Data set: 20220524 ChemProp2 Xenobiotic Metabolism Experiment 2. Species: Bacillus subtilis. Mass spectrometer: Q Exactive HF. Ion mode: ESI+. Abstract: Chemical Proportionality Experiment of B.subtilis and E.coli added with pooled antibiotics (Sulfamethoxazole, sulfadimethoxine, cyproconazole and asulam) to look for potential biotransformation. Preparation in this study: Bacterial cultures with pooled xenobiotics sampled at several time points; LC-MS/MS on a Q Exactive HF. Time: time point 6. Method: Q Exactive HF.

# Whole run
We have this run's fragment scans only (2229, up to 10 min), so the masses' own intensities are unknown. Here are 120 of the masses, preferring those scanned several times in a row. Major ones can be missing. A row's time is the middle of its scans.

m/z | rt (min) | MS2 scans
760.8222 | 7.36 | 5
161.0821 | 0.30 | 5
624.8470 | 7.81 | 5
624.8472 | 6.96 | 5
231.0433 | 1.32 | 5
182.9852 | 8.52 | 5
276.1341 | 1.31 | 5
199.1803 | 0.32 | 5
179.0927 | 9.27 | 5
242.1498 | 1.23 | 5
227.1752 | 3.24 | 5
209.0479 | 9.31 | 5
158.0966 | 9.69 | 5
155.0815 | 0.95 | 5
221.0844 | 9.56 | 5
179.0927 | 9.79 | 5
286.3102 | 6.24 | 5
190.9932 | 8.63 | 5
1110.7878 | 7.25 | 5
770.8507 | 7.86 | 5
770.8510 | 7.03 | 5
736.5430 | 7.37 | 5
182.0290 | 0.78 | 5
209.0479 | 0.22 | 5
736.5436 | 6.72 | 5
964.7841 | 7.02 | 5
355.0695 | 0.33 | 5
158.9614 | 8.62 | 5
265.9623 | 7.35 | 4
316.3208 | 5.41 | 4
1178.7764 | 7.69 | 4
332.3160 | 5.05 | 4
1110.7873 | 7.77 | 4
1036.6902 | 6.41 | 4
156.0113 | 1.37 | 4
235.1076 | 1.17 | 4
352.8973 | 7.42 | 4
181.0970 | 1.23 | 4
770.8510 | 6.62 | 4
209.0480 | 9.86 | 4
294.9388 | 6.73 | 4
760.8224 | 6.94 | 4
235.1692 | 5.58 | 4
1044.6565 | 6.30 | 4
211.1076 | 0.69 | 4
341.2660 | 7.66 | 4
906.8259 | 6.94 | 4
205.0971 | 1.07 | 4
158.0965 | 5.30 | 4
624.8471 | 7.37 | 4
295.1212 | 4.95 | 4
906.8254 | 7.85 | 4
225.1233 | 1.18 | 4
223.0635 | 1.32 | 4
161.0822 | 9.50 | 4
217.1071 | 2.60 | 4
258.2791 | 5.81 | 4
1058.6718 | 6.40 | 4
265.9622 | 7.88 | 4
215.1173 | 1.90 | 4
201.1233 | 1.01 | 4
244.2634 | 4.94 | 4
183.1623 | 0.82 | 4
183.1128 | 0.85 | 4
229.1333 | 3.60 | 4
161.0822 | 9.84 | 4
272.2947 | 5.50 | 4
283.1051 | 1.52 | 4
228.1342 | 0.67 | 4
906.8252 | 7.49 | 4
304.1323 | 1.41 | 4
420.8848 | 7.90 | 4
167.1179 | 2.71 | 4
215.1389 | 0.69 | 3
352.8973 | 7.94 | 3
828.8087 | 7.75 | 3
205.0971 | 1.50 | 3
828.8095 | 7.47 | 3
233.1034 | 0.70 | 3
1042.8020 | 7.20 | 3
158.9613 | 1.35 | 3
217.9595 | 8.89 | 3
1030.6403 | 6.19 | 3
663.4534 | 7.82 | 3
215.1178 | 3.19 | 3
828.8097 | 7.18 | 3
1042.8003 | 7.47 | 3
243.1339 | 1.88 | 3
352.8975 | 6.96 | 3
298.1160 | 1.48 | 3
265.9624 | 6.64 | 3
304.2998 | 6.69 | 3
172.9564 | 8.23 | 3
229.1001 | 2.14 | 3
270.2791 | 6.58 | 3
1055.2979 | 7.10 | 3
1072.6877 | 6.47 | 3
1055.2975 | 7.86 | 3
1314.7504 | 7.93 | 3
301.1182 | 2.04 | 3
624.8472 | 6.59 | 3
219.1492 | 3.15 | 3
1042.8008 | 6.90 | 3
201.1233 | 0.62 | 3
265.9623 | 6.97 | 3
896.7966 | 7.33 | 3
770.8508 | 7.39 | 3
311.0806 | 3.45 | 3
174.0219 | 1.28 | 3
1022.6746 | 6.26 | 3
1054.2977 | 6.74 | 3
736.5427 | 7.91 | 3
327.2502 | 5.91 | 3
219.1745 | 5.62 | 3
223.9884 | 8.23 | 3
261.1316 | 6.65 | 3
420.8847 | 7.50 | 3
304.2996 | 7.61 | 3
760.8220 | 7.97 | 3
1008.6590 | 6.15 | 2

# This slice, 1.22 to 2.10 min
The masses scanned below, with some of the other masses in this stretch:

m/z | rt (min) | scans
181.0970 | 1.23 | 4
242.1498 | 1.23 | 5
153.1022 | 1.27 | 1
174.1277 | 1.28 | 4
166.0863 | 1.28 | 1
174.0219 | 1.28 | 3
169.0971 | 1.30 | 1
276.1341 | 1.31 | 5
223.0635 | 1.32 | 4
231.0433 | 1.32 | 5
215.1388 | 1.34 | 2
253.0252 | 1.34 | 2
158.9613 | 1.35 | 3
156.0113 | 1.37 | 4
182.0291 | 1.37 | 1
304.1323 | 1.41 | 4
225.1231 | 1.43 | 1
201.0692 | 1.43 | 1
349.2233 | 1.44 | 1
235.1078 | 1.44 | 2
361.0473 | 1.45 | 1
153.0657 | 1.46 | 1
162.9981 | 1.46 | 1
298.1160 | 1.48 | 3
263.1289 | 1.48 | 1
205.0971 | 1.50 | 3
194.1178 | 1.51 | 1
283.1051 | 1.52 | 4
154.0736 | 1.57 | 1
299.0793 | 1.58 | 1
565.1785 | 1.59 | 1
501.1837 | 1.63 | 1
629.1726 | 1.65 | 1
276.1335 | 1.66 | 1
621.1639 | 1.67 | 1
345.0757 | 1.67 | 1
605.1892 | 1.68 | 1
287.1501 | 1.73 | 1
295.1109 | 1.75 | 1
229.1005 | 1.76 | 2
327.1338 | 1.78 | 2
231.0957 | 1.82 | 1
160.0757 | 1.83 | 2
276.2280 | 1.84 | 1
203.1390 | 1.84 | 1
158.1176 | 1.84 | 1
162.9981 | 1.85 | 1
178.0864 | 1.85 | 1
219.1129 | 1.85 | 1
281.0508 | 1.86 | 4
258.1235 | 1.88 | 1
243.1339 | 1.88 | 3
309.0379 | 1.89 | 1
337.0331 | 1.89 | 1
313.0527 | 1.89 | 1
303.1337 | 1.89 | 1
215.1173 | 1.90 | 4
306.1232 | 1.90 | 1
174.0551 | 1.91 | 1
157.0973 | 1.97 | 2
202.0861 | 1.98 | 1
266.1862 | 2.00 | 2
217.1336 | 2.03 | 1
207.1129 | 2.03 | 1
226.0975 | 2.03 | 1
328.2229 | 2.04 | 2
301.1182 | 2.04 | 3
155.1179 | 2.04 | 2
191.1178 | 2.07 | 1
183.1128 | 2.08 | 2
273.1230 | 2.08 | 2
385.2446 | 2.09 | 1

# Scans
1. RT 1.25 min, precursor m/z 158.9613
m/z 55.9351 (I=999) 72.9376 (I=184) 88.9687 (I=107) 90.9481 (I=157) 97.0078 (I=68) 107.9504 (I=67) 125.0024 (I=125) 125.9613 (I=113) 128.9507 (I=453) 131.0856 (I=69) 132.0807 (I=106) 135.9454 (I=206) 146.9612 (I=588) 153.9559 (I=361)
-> Likely salt cluster ion.

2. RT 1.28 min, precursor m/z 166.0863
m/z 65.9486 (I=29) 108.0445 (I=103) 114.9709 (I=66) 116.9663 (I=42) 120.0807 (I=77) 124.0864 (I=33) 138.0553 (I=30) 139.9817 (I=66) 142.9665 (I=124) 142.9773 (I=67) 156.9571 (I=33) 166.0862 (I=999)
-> Ion formula C9H12NO2+; adduct and structure open.

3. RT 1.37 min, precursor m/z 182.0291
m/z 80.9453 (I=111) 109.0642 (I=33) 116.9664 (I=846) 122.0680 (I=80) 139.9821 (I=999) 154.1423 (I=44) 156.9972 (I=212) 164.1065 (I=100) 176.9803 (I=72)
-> Likely inorganic or metal-containing ion.

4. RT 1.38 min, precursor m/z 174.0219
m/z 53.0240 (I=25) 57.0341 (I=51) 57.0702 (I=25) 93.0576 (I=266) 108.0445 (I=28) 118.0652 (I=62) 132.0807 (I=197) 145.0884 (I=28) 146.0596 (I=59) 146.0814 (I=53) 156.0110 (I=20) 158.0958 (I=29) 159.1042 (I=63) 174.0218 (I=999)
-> [M+H]+ of C6H7NO3S, probably Sulfanilic acid, Nc1ccc(S(=O)(=O)O)cc1.

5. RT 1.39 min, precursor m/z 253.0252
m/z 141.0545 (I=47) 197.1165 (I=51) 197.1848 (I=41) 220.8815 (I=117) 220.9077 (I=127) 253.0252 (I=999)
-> Ion formula C8H10N2NaO4S+; adduct and structure open. This ion alone may not settle the call.

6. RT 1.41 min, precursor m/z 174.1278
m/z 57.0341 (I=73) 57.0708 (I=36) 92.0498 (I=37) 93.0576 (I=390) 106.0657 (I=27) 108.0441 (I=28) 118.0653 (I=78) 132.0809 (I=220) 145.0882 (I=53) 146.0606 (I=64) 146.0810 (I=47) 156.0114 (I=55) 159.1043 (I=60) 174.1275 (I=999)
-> Ion formula C12H16N+; adduct and structure open.
Peak assignments: 57.0708 C4H9+; 92.0498 C6H6N+ loss of C6H10; 93.0576 C6H7N+•; 106.0657 C7H8N+ loss of C5H8; 118.0653 C8H8N+ loss of C4H8; 132.0809 C9H10N+ loss of C3H6; 145.0882 C10H11N+•; 159.1043 C11H13N+•; 174.1275 precursor

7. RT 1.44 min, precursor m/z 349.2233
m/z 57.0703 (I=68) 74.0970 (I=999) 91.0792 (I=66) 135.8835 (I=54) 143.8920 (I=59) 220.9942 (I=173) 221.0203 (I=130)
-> Small ions: 74.0970 C4H12N+, 57.0703 C4H9+. Ranked ion formulas (unconfirmed): C18H29N4O3+ 0.22. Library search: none.

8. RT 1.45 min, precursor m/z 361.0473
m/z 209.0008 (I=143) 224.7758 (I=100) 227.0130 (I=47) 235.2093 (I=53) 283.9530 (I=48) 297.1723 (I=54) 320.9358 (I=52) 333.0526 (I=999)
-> Mass differences fit CO to 333.0526. Ranked ion formulas (unconfirmed): C18H14ClO6+ 0.21. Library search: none.

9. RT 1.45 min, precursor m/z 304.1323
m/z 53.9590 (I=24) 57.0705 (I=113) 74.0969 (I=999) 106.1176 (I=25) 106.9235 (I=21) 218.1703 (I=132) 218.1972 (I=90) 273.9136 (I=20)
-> Ion C12H22N3O4S+, likely [M+H]+ of C12H21N3O4S; structure open. This scan alone may not settle the call.
Chance of each structure for C12H18N2O4S [M+NH4]+: 4-Hydroxytolbutamide, CCCCNC(=O)NS(=O)(=O)c1ccc(CO)cc1, p=19%; other, p=81%
Peak assignments: 57.0705 C4H9+; 74.0969 C4H12N+

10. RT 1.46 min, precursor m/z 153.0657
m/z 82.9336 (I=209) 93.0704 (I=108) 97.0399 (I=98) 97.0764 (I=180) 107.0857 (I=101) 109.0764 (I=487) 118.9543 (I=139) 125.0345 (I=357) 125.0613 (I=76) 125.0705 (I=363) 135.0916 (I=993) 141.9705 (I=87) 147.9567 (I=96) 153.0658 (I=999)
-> Ion formula C7H9N2O2+; adduct and structure open.

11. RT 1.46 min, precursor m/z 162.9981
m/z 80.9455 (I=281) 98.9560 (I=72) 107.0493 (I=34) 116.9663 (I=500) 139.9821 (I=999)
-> Likely inorganic or metal-containing ion.

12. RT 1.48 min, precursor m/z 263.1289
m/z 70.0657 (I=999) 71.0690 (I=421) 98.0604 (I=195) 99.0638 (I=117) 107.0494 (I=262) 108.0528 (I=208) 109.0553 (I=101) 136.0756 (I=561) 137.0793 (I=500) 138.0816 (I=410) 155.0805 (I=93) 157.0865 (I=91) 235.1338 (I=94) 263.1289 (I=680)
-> Small ions: 157.0865 C8H13O3+, 107.0494 C7H7O+, 98.0604 C5H8NO+, 70.0657 C4H8N+. Often a marker: 70.0657 (proline immonium); isomers are possible. Formula: undetermined. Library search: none.

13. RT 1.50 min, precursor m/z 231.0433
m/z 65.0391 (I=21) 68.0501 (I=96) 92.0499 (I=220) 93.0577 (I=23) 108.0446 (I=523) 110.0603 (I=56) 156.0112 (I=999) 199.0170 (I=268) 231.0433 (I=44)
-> Neutral formula C8H10N2O4S ([M+H]+); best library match Asulam, SMILES O=S(=O)(NC(=O)OC)c1ccc(N)cc1.
Peak assignments: 65.0391 C5H5+; 68.0501 C4H6N+; 92.0499 C6H6N+ from *c1ccc(N)cc1; 108.0446 C6H6NO+; 110.0603 C6H8NO+; 156.0112 C6H6NO2S+ from *S(=O)(=O)c1ccc(N)cc1; 231.0433 precursor

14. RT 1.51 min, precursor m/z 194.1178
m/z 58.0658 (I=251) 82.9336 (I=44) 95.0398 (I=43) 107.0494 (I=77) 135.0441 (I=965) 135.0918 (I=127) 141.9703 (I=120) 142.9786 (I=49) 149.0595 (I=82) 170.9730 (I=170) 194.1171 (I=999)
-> Tentatively (4-carboxyphenyl)methyl-trimethylazanium, C[N+](C)(C)Cc1ccc(C(=O)O)cc1 (C11H16NO2, [M]+).
Chance of each structure for C11H16NO2 [M]+: (4-carboxyphenyl)methyl-trimethylazanium, C[N+](C)(C)Cc1ccc(C(=O)O)cc1, p=55%; (3-carboxyphenyl)methyl-trimethylazanium, C[N+](C)(C)Cc1cccc(C(=O)O)c1, p=6%; other, p=39%
Peak assignments: 58.0658 C3H8N+; 107.0494 C7H7O+ loss of C4H9NO; 135.0441 C8H7O2+ loss of C3H9N; 149.0595 C9H9O2+ loss of C2H7N; 194.1171 precursor

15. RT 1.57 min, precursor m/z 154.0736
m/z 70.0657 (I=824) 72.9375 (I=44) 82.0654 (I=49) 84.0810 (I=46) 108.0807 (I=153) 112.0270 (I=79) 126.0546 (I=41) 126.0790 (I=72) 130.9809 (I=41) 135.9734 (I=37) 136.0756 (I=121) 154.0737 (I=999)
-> Small ions: 108.0807 C7H10N+, 84.0810 C5H10N+, 82.0654 C5H8N+. Formula: undetermined. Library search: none.

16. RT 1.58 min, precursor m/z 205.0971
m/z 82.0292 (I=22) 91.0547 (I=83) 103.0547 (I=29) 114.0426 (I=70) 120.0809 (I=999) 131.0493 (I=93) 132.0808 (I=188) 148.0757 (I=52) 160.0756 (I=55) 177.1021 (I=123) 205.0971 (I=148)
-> Tentatively O=C1CNC(=O)C(Cc2ccccc2)N1 or a related isomer (C11H12N2O2, [M+H]+). Class: Carboxylic acids and derivatives.
Peak assignments: 91.0547 C7H7+; 120.0809 C8H10N+ loss of C3H3NO2; 131.0493 C9H7O+ loss of C2H6N2O; 132.0808 C9H10N+ loss of C2H3NO2; 148.0757 C9H10NO+ loss of C2H3NO; 160.0756 C10H10NO+ loss of CH3NO; 177.1021 C10H13N2O+ loss of CO; 205.0971 precursor

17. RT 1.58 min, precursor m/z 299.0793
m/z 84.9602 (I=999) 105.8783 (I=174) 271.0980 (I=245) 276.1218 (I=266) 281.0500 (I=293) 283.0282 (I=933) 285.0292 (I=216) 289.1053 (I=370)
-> Ion formula C14H16KN2O3+; adduct and structure open. This ion alone may not settle the call.

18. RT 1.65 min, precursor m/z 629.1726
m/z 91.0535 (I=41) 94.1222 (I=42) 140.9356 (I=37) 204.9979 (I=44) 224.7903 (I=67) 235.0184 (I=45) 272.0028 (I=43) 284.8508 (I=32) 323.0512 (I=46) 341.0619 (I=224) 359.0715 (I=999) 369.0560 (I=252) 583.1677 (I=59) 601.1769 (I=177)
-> Ranked ion formulas (unconfirmed): C28H29N4O13+ 0.10. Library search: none.

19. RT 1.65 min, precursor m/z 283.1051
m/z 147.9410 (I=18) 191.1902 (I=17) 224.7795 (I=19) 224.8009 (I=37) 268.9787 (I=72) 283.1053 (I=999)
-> Ion formula C14H16N2NaO3+; adduct and structure open. This ion alone may not settle the call.

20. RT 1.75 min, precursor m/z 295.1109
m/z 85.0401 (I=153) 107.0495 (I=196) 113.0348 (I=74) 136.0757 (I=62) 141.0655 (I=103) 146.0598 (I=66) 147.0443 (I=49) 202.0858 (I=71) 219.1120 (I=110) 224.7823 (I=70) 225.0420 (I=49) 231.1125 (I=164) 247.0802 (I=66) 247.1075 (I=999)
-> Likely CSCCC1NC(=O)C(Cc2ccc(O)cc2)NC1=O or a close isomer (C14H18N2O3S, [M+H]+).
Peak assignments: 85.0401 C3H5N2O+; 107.0495 C7H7O+; 113.0348 C4H5N2O2+; 136.0757 C8H10NO+; 141.0655 C6H9N2O2+; 146.0598 C9H8NO+; 147.0443 C9H7O2+; 202.0858 C12H12NO2+ loss of C2H7NOS; 231.1125 C13H15N2O2+ loss of CH4OS; 247.1075 C13H15N2O3+ loss of CH4S

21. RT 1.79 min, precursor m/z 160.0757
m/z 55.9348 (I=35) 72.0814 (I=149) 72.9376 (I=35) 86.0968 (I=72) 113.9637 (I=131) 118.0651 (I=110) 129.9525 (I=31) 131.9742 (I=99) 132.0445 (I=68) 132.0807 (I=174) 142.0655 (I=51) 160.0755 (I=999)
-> Ion formula C10H10NO+; adduct and structure open.

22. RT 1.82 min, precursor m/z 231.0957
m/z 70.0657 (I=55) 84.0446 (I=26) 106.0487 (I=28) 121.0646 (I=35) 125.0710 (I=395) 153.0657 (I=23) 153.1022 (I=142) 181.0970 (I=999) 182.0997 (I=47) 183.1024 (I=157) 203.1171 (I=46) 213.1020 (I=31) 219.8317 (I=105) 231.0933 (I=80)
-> Small ions: 153.1022 C8H13N2O+, 125.0710 C6H9N2O+, 70.0657 C4H8N+. Formula: undetermined. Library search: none.

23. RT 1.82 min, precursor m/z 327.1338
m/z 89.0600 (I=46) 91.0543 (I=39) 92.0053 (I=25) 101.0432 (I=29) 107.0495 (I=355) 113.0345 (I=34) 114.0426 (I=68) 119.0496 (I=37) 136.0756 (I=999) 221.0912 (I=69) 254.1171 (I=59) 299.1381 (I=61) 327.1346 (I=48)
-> Likely O=C1NC(Cc2ccc(O)cc2)C(=O)NC1Cc1ccc(O)cc1 or a close isomer (C18H18N2O4, [M+H]+). Class: Carboxylic acids and derivatives.
Peak assignments: 107.0495 C7H7O+; 136.0756 C8H10NO+; 254.1171 C16H16NO2+ loss of C2H3NO2; 327.1346 precursor

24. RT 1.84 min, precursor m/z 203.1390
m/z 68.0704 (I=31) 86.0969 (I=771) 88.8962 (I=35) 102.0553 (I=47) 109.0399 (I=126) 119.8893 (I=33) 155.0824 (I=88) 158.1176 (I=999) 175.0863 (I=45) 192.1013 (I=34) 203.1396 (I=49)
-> Ion C9H19N2O3+, likely [M+H]+ of C9H18N2O3; structure open.
Peak assignments: 86.0969 C5H12N+; 102.0553 C4H8NO2+; 109.0399 C5H5N2O+; 155.0824 C7H11N2O2+; 158.1176 C8H16NO2+ loss of CH3NO; 203.1396 precursor

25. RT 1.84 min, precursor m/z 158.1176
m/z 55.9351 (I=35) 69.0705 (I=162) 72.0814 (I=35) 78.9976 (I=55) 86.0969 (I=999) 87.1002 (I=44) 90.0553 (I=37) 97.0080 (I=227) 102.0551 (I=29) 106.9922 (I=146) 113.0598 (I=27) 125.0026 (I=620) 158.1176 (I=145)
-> Ion C8H16NO2+, likely [M+H]+ of C8H15NO2; structure open.
Peak assignments: 69.0705 C5H9+ loss of C3H7NO2; 86.0969 C5H12N+ loss of C3H4O2; 158.1176 precursor

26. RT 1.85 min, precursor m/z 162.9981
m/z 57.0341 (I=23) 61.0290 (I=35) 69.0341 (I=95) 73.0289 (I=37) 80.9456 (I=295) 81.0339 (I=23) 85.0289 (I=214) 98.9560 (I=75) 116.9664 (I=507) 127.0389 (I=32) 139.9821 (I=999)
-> Likely inorganic or metal-containing ion. This scan alone may not settle the call.

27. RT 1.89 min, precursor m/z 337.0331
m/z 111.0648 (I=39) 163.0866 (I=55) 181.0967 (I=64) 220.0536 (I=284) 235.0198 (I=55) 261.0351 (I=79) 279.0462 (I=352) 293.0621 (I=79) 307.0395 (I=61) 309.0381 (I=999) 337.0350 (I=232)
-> Mass differences fit CO to 309.0381. Ranked ion formulas (unconfirmed): C10H13N2O9S+ 0.10. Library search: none.

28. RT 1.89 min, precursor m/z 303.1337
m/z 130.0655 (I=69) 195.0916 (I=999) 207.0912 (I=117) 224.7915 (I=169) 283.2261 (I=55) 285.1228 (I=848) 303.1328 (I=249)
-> Tentatively Aspergillspin B, OCC(O)C(O)CC(O)c1nccc2c1[nH]c1ccccc12 (C16H18N2O4, [M+H]+).
Chance of each structure for C16H18N2O4 [M+H]+: Aspergillspin B, OCC(O)C(O)CC(O)c1nccc2c1[nH]c1ccccc12, p=53%; other, p=47%
Peak assignments: 130.0655 C9H8N+; 195.0916 C13H11N2+; 207.0912 C14H11N2+; 285.1228 C16H17N2O3+ loss of H2O; 303.1328 precursor

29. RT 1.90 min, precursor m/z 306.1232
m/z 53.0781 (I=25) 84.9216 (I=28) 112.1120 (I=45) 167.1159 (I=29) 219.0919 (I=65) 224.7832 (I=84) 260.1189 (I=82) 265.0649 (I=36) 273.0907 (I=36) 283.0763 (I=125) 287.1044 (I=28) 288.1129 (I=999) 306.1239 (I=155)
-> Ion C18H16N3O2+, likely [M+H]+ of C18H15N3O2; structure open.
Peak assignments: 219.0919 C15H11N2+ loss of C3H5NO2; 260.1189 C17H14N3+ loss of CH2O2; 288.1129 C18H14N3O+ loss of H2O; 306.1239 precursor

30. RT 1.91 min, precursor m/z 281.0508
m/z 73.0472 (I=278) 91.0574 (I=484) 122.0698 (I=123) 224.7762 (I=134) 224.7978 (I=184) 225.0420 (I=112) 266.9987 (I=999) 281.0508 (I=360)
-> Likely siloxane background ion.

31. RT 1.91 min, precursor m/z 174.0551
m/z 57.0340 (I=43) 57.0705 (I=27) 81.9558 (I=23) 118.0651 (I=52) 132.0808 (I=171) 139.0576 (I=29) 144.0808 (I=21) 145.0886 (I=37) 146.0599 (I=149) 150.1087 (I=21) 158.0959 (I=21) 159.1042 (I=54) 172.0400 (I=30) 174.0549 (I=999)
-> Ion formula probably C10H8NO2+.

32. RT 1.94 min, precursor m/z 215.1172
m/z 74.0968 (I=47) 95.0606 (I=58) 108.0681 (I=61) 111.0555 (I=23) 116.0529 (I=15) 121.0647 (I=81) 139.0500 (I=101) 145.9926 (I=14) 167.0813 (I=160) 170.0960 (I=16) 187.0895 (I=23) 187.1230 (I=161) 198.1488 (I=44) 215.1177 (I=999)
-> Ion formula probably C13H15N2O+.
Peak assignments: 95.0606 C5H7N2+; 108.0681 C6H8N2+•; 111.0555 C5H7N2O+; 121.0647 C8H9O+ loss of C5H6N2; 170.0960 C12H12N+ loss of CH3NO; 187.1230 C12H15N2+ loss of CO; 215.1177 precursor

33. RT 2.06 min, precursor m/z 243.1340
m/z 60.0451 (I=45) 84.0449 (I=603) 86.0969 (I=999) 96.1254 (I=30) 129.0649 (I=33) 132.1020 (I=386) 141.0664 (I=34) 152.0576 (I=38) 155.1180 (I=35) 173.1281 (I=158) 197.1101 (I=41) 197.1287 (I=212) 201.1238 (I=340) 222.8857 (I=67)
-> Ion formula C11H19N2O4+; adduct and structure open.
Peak assignments: 60.0451 C2H6NO+; 84.0449 C4H6NO+; 86.0969 C5H12N+; 132.1020 C6H14NO2+; 173.1281 C8H17N2O2+ loss of C3H2O2; 197.1287 C10H17N2O2+ loss of CH2O2; 201.1238 C9H17N2O3+ loss of C2H2O

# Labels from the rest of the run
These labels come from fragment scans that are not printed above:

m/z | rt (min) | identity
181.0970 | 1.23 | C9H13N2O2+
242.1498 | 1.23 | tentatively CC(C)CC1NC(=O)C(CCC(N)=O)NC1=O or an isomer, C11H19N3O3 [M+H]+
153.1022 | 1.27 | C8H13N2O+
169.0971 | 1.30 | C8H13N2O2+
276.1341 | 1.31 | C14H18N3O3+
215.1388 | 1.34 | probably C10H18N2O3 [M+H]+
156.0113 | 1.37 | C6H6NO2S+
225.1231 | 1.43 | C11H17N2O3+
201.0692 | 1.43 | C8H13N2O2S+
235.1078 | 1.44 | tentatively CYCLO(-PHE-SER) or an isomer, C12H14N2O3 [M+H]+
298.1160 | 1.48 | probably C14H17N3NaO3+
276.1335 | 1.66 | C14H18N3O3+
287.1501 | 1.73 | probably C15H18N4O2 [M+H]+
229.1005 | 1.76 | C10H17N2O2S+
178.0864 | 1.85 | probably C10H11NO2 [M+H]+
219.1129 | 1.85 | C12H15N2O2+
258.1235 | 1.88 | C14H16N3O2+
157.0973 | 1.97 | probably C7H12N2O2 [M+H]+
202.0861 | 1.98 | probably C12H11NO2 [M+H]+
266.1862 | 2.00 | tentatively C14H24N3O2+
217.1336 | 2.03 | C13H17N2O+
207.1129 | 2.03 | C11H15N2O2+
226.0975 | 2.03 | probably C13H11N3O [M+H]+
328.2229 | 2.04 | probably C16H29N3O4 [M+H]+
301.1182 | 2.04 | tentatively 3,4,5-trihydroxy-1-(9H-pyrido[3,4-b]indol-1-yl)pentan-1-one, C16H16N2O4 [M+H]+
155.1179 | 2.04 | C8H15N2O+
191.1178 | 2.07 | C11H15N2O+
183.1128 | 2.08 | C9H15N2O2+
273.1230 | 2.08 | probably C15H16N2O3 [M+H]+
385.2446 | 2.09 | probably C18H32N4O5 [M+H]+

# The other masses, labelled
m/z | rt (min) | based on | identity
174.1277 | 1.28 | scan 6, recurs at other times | C12H16N+ (perhaps background, or a peak's tail)
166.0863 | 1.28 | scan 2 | probably C9H12NO2+
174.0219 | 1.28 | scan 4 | likely Sulfanilic acid, C6H7NO3S [M+H]+, usually a lab contaminant
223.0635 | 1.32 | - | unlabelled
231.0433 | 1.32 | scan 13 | putatively Asulam, C8H10N2O4S [M+H]+
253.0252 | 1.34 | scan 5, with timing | probably [M+Na]+ of the molecule that gives 231.0433 (putatively Asulam)
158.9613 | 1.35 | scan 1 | probably a salt cluster ion
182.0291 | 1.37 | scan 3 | probably an inorganic or metal-containing ion
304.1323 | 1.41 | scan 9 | probably C12H21N3O4S [M+H]+
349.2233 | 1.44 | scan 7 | unlabelled
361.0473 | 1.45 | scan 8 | unlabelled
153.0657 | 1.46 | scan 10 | probably C7H9N2O2+
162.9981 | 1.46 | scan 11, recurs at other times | probably an inorganic or metal-containing ion (perhaps background, or a peak's tail)
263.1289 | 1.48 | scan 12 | unlabelled
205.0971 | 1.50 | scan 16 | tentatively O=C1CNC(=O)C(Cc2ccccc2)N1 or an isomer, C11H12N2O2 [M+H]+
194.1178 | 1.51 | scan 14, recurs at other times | tentatively (4-carboxyphenyl)methyl-trimethylazanium, C11H16NO2 [M]+, usually a lab contaminant (perhaps background, or a peak's tail)
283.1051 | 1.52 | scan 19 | probably C14H16N2NaO3+
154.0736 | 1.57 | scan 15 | unlabelled
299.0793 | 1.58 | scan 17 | probably C14H16KN2O3+
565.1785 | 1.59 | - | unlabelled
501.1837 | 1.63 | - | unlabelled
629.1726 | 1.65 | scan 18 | unlabelled
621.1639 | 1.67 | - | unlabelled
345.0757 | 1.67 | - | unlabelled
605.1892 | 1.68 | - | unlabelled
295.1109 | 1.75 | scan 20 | likely CSCCC1NC(=O)C(Cc2ccc(O)cc2)NC1=O or an isomer, C14H18N2O3S [M+H]+
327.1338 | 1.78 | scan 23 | likely O=C1NC(Cc2ccc(O)cc2)C(=O)NC1Cc1ccc(O)cc1 or an isomer, C18H18N2O4 [M+H]+
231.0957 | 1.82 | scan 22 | unlabelled
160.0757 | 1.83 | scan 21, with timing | probably [M+H-H2O]+ of the molecule that gives 178.0864 (C10H11NO2)
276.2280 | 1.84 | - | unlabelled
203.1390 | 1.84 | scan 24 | probably C9H18N2O3 [M+H]+
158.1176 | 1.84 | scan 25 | probably C8H15NO2 [M+H]+
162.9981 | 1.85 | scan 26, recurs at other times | probably an inorganic or metal-containing ion (perhaps background, or a peak's tail)
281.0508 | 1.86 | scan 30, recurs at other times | probably a siloxane background ion (perhaps background, or a peak's tail)
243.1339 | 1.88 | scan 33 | C11H19N2O4+
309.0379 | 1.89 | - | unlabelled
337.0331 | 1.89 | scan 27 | unlabelled
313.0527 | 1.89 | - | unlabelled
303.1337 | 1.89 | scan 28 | tentatively Aspergillspin B, C16H18N2O4 [M+H]+
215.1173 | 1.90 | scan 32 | tentatively C13H15N2O+
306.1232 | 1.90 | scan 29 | probably C18H15N3O2 [M+H]+
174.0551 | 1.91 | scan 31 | tentatively C10H8NO2+

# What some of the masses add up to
- At 1.32 min, 2 masses probably come from one molecule, putatively Asulam (C8H10N2O4S): 231.0433 [M+H]+ and 253.0252 [M+Na]+.
- At 1.85 min, 2 masses probably come from one molecule, C10H11NO2: 178.0864 [M+H]+ and 160.0757 [M+H-H2O]+.